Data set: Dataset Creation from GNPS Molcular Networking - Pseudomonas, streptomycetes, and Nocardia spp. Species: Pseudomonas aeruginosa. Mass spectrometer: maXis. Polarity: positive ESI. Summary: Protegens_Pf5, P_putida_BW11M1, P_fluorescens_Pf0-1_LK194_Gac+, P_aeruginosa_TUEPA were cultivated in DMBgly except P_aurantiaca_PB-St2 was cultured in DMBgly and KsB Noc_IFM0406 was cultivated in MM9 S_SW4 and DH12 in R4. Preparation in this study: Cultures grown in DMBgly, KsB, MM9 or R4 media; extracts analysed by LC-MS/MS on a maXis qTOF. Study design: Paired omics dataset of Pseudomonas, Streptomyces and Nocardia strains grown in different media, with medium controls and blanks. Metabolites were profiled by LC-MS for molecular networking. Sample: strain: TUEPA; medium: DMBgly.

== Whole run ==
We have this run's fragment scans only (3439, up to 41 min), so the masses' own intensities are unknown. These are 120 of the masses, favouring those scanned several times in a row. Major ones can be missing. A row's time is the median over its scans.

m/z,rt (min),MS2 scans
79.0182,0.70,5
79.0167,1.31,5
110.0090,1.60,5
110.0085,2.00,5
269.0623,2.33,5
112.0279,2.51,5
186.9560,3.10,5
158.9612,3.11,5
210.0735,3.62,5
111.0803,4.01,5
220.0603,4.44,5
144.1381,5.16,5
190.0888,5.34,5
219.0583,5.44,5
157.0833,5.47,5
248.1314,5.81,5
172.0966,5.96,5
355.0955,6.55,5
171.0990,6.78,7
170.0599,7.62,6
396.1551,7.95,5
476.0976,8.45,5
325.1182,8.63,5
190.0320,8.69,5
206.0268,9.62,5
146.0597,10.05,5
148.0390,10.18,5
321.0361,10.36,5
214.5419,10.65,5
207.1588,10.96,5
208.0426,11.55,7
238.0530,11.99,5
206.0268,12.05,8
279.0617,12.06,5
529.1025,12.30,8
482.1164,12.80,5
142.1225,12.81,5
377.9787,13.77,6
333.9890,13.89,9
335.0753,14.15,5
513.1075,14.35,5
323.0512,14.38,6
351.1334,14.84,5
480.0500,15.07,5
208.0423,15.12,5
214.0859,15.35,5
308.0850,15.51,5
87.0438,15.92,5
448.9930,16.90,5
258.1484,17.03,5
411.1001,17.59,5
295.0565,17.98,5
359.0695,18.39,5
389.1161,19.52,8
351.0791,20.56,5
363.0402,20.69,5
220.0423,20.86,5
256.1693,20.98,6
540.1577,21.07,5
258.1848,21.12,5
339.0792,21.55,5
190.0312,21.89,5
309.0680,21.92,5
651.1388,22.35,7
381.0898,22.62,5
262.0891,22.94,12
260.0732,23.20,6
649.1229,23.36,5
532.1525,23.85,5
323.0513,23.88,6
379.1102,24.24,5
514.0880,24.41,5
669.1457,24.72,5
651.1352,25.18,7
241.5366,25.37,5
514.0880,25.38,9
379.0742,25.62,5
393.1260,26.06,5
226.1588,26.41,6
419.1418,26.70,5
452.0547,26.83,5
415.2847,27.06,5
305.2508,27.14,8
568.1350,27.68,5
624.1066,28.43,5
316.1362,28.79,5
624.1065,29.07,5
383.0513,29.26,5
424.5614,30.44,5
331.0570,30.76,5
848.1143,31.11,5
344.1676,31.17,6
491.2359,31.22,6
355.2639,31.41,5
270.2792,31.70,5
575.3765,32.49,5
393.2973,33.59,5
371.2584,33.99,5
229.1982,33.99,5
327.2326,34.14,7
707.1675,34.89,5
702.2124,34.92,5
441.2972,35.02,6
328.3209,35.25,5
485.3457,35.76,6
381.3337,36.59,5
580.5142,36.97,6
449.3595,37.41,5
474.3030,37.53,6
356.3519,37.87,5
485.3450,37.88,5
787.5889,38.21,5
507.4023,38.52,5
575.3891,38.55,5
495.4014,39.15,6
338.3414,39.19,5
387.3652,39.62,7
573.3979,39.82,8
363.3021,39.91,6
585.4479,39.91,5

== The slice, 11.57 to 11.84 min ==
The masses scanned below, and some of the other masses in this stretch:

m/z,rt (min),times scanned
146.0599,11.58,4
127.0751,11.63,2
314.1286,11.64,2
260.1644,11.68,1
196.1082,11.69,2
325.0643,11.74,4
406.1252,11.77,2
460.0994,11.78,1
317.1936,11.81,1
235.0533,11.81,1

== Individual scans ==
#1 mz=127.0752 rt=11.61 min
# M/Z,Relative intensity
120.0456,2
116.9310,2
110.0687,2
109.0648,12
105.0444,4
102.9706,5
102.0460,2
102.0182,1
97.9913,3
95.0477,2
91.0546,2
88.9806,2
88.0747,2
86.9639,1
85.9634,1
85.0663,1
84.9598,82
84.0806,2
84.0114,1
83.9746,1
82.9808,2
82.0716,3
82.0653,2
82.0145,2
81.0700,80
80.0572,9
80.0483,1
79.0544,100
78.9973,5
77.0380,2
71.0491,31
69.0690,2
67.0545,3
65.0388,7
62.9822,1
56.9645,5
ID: C7H11O2+; most likely C7H10O2 as [M+H]+. No structure assigned. (p = 0.98).
Peaks:
65.0388 = C5H5+ loss of C2H6O2
71.0491 = C4H7O+ loss of C3H4O
79.0544 = C6H7+ loss of CH4O2
81.0700 = C6H9+ loss of CH2O2
109.0648 = C7H9O+ loss of H2O

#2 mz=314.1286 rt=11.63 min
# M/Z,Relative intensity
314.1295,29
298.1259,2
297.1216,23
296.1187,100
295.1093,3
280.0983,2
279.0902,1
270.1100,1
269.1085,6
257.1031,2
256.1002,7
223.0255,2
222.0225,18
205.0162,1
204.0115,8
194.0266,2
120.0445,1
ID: C20H16N3O+; most likely C20H15N3O as [M+H]+. No structure assigned. (p = 0.90).
Peaks:
269.1085 = C19H13N2+ loss of CH3NO
296.1187 = C20H14N3+ loss of H2O
314.1295 = C20H16N3O+ precursor
Ranked candidates for C20H15N3O [M+H]+:
OC1CNc2c1c1c3ccccc3[nH]c1c1[nH]c3ccccc3c21 (in silico): 0.14
none of these: 0.86

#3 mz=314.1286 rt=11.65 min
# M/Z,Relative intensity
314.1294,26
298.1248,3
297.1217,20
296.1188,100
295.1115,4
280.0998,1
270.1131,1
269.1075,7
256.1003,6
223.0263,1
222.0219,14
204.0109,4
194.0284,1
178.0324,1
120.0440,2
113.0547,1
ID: C20H16N3O+; most likely C20H15N3O as [M+H]+. No structure assigned. (p = 0.90).
Peaks:
269.1075 = C19H13N2+ loss of CH3NO
296.1188 = C20H14N3+ loss of H2O
314.1294 = C20H16N3O+ precursor
Ranked candidates for C20H15N3O [M+H]+:
OC1CNc2c1c1c3ccccc3[nH]c1c1[nH]c3ccccc3c21 (in silico): 0.14
none of these: 0.86

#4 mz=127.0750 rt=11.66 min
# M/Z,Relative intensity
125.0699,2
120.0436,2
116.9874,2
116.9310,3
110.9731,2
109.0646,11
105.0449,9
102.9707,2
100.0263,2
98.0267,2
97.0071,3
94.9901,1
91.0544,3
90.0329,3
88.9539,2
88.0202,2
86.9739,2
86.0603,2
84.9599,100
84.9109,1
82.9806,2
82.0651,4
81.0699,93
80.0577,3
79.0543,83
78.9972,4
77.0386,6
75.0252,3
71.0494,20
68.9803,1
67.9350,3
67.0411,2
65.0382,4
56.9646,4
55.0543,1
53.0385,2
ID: C7H11O2+; most likely C7H10O2 as [M+H]+. No structure assigned. (p = 0.98).
Peaks:
71.0494 = C4H7O+ loss of C3H4O
77.0386 = C6H5+
79.0543 = C6H7+ loss of CH4O2
81.0699 = C6H9+ loss of CH2O2
109.0646 = C7H9O+ loss of H2O

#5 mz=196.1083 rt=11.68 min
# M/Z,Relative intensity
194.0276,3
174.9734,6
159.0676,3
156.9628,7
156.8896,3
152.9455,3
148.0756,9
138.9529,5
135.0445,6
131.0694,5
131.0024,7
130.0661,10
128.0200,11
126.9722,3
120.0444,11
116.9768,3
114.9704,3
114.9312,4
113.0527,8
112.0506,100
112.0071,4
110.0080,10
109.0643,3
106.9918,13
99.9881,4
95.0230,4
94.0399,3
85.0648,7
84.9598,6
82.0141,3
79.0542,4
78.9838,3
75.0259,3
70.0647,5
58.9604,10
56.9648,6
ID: C9H14N3O2+; most likely C9H13N3O2 as [M+H]+. No structure assigned. A better scan would help confirm this. (p = 0.87).
Peaks:
70.0647 = C4H8N+
85.0648 = C5H9O+
112.0506 = C4H6N3O+ loss of C5H8O
120.0444 = C7H6NO+ loss of C2H8N2O
135.0445 = C8H7O2+ loss of CH7N3
Ranked candidates for C9H13N3O2 [M+H]+:
4-amino-1-(5-methyloxolan-2-yl)pyrimidin-2-one, CC1CCC(n2ccc(N)nc2=O)O1: 0.31
4-amino-1-(oxan-2-yl)pyrimidin-2-one, Nc1ccn(C2CCCCO2)c(=O)n1: 0.15
none of these: 0.54

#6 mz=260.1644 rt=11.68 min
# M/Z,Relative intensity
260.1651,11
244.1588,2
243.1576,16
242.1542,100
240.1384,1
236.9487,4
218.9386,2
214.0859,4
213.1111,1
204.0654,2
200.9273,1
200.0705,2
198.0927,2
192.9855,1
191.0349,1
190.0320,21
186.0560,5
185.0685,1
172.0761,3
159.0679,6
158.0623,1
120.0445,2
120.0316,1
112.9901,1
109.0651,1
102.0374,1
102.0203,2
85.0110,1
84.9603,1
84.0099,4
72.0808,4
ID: Mass differences fit H2O to 242.1542. Candidate ion formulas, none certain: C16H22NO2+ 0.87. Top candidate: [M+H]+ of C16H21NO2. Under C16H22NO2+: assigned product ions: 242.1542 C16H20NO+, 72.0808 C4H10N+.

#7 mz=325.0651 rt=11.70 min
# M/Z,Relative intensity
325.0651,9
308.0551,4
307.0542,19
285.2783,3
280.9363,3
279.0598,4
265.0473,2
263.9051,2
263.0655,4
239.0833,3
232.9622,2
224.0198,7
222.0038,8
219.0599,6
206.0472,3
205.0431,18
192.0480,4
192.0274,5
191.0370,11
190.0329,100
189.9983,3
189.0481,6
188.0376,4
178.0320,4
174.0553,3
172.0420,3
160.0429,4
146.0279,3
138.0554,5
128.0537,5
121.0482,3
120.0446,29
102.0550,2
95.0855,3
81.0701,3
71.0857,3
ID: Mass differences fit H2O to 307.0542. Small ions: 138.0554 C7H8NO2+.

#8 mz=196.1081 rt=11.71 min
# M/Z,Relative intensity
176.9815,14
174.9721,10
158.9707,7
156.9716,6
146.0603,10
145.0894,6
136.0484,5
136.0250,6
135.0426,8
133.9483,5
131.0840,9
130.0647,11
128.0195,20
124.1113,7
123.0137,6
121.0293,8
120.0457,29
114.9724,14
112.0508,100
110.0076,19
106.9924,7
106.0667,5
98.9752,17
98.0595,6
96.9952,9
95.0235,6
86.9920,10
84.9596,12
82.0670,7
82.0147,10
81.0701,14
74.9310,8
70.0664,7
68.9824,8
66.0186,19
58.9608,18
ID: The ion is C9H14N3O2+. A better scan would help confirm this.

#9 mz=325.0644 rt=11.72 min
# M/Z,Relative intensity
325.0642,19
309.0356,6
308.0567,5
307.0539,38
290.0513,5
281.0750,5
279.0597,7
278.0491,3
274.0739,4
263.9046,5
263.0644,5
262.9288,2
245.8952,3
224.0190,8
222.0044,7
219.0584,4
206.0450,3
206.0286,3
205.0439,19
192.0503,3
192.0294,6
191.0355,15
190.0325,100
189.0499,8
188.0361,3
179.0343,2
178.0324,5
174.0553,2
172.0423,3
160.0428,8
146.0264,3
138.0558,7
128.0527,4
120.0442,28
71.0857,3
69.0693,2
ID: Best ion formula, uncertain: C17H13N2O3S+. This spectrum alone may not be enough to confirm it. (p = 0.61).
Peaks:
120.0442 = C7H6NO+
138.0558 = C7H8NO2+
178.0324 = C9H8NOS+
205.0439 = C10H9N2OS+
263.0644 = C16H11N2S+ loss of CH2O3
279.0597 = C16H11N2OS+ loss of CH2O2
281.0750 = C16H13N2OS+ loss of CO2
307.0539 = C17H11N2O2S+ loss of H2O
325.0642 = C17H13N2O3S+ precursor

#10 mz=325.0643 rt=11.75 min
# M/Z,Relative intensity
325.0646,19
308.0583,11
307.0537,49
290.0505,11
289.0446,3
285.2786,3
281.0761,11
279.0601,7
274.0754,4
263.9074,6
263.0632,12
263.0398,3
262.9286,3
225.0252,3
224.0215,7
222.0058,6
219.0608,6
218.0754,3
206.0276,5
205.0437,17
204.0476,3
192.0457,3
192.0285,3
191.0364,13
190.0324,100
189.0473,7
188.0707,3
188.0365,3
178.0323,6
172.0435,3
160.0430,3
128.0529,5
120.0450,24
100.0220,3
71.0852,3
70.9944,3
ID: Mass differences fit H2O to 307.0537, CO2 to 281.0761. Candidate ion formulas, none certain: C11H14N2NaO8+ 0.53; C17H13N2O3S+ 0.37. Top candidate: [M+Na]+ of C11H14N2O8. Under C11H14N2NaO8+: peaks explained: 307.0537 C11H12N2NaO7+, 279.0601 C10H12N2NaO6+, 263.0632 C10H12N2NaO5+, 219.0608 C7H11N2O6+, 206.0276 C4H9NNaO7+, 205.0437 C4H10N2NaO6+, 178.0323 C3H9NNaO6+, 120.0450 C7H6NO+.

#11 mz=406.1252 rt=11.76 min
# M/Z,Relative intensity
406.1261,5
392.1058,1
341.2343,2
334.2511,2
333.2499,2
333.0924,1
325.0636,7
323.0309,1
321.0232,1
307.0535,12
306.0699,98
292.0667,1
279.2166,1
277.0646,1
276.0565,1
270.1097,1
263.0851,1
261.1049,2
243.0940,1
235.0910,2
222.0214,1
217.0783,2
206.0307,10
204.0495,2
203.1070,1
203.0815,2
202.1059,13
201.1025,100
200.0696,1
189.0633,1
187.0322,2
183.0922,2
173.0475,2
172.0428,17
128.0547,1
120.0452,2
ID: Best ion formula, uncertain: C19H24N3O3S2+. (p = 0.63).
Peaks:
172.0428 = C7H10NO2S+
201.1025 = C12H13N2O+
206.0307 = C7H12NO2S2+
306.0699 = C17H12N3OS+
406.1261 = C19H24N3O3S2+ precursor

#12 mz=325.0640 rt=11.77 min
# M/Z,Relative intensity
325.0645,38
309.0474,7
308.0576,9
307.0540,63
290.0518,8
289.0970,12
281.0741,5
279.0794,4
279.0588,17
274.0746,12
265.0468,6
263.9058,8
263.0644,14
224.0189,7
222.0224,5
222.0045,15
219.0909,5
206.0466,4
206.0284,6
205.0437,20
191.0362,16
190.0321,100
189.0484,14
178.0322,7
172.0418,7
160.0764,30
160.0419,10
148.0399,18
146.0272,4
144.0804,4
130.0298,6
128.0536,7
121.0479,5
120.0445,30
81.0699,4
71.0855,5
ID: Mass differences fit H2O to 307.0540, CH2O2 to 279.0588. Candidate ion formulas, none certain: C17H13N2O3S+ 0.75; C11H14N2NaO8+ 0.23. Top candidate: [M+H]+ of C17H12N2O3S. Under C17H13N2O3S+: fragment formulas: 307.0540 C17H11N2O2S+, 281.0741 C16H13N2OS+, 279.0588 C16H11N2OS+, 263.0644 C16H11N2S+, 222.0224 C10H8NO3S+, 219.0909 C15H11N2+, 205.0437 C10H9N2OS+, 189.0484 C10H9N2S+, 178.0322 C9H8NOS+, 148.0399 C8H6NO2+, 120.0445 C7H6NO+.

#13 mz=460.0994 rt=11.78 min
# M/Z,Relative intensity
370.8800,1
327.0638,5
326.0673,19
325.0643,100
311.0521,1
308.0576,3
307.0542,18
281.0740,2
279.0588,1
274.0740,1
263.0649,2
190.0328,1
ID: Candidate ion formulas, none certain: C15H23N3NaO10S+ 0.69. Top candidate: [M+Na]+ of C15H23N3O10S. Under C15H23N3NaO10S+: assigned ions: 325.0643 C11H14N2NaO8+, 307.0542 C11H12N2NaO7+.

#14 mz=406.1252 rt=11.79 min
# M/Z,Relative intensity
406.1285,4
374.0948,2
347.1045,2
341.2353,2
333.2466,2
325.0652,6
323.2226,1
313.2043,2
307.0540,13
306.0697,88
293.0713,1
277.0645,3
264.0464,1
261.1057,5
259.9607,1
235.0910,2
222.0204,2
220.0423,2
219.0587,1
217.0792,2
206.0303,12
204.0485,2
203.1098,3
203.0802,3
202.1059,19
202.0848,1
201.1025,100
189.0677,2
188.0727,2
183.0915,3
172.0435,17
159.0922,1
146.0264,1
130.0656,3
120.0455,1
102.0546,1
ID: Best ion formula, uncertain: C19H24N3O3S2+. (p = 0.63).
Peaks:
172.0435 = C7H10NO2S+
201.1025 = C12H13N2O+
206.0303 = C7H12NO2S2+
261.1057 = C14H17N2OS+
306.0697 = C17H12N3OS+
406.1285 = C19H24N3O3S2+ precursor

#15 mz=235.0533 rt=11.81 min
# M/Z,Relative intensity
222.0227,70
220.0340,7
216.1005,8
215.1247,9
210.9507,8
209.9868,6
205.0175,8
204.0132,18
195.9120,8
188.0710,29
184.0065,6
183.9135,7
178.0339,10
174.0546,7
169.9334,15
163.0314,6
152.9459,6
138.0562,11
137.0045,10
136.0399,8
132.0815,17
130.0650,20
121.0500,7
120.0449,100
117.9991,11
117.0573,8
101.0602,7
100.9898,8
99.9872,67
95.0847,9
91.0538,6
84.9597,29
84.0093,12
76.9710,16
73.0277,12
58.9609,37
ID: Small ions: 132.0815 C9H10N+, 130.0650 C9H8N+, 91.0538 C7H7+. Commonly read as 130.0650 (indole methylene), though other structures fit.

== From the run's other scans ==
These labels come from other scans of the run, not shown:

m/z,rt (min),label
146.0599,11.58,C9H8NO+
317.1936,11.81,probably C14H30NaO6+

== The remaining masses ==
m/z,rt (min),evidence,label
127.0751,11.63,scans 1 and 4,probably C7H10O2 [M+H]+
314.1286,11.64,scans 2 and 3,probably C20H15N3O [M+H]+
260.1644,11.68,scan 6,unassigned
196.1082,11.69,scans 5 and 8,probably C9H13N3O2 [M+H]+
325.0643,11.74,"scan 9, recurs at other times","tentatively C17H13N2O3S+ (perhaps background, or a peak's tail)"
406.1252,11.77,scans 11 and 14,tentatively C19H24N3O3S2+
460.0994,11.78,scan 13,unassigned
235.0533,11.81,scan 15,unassigned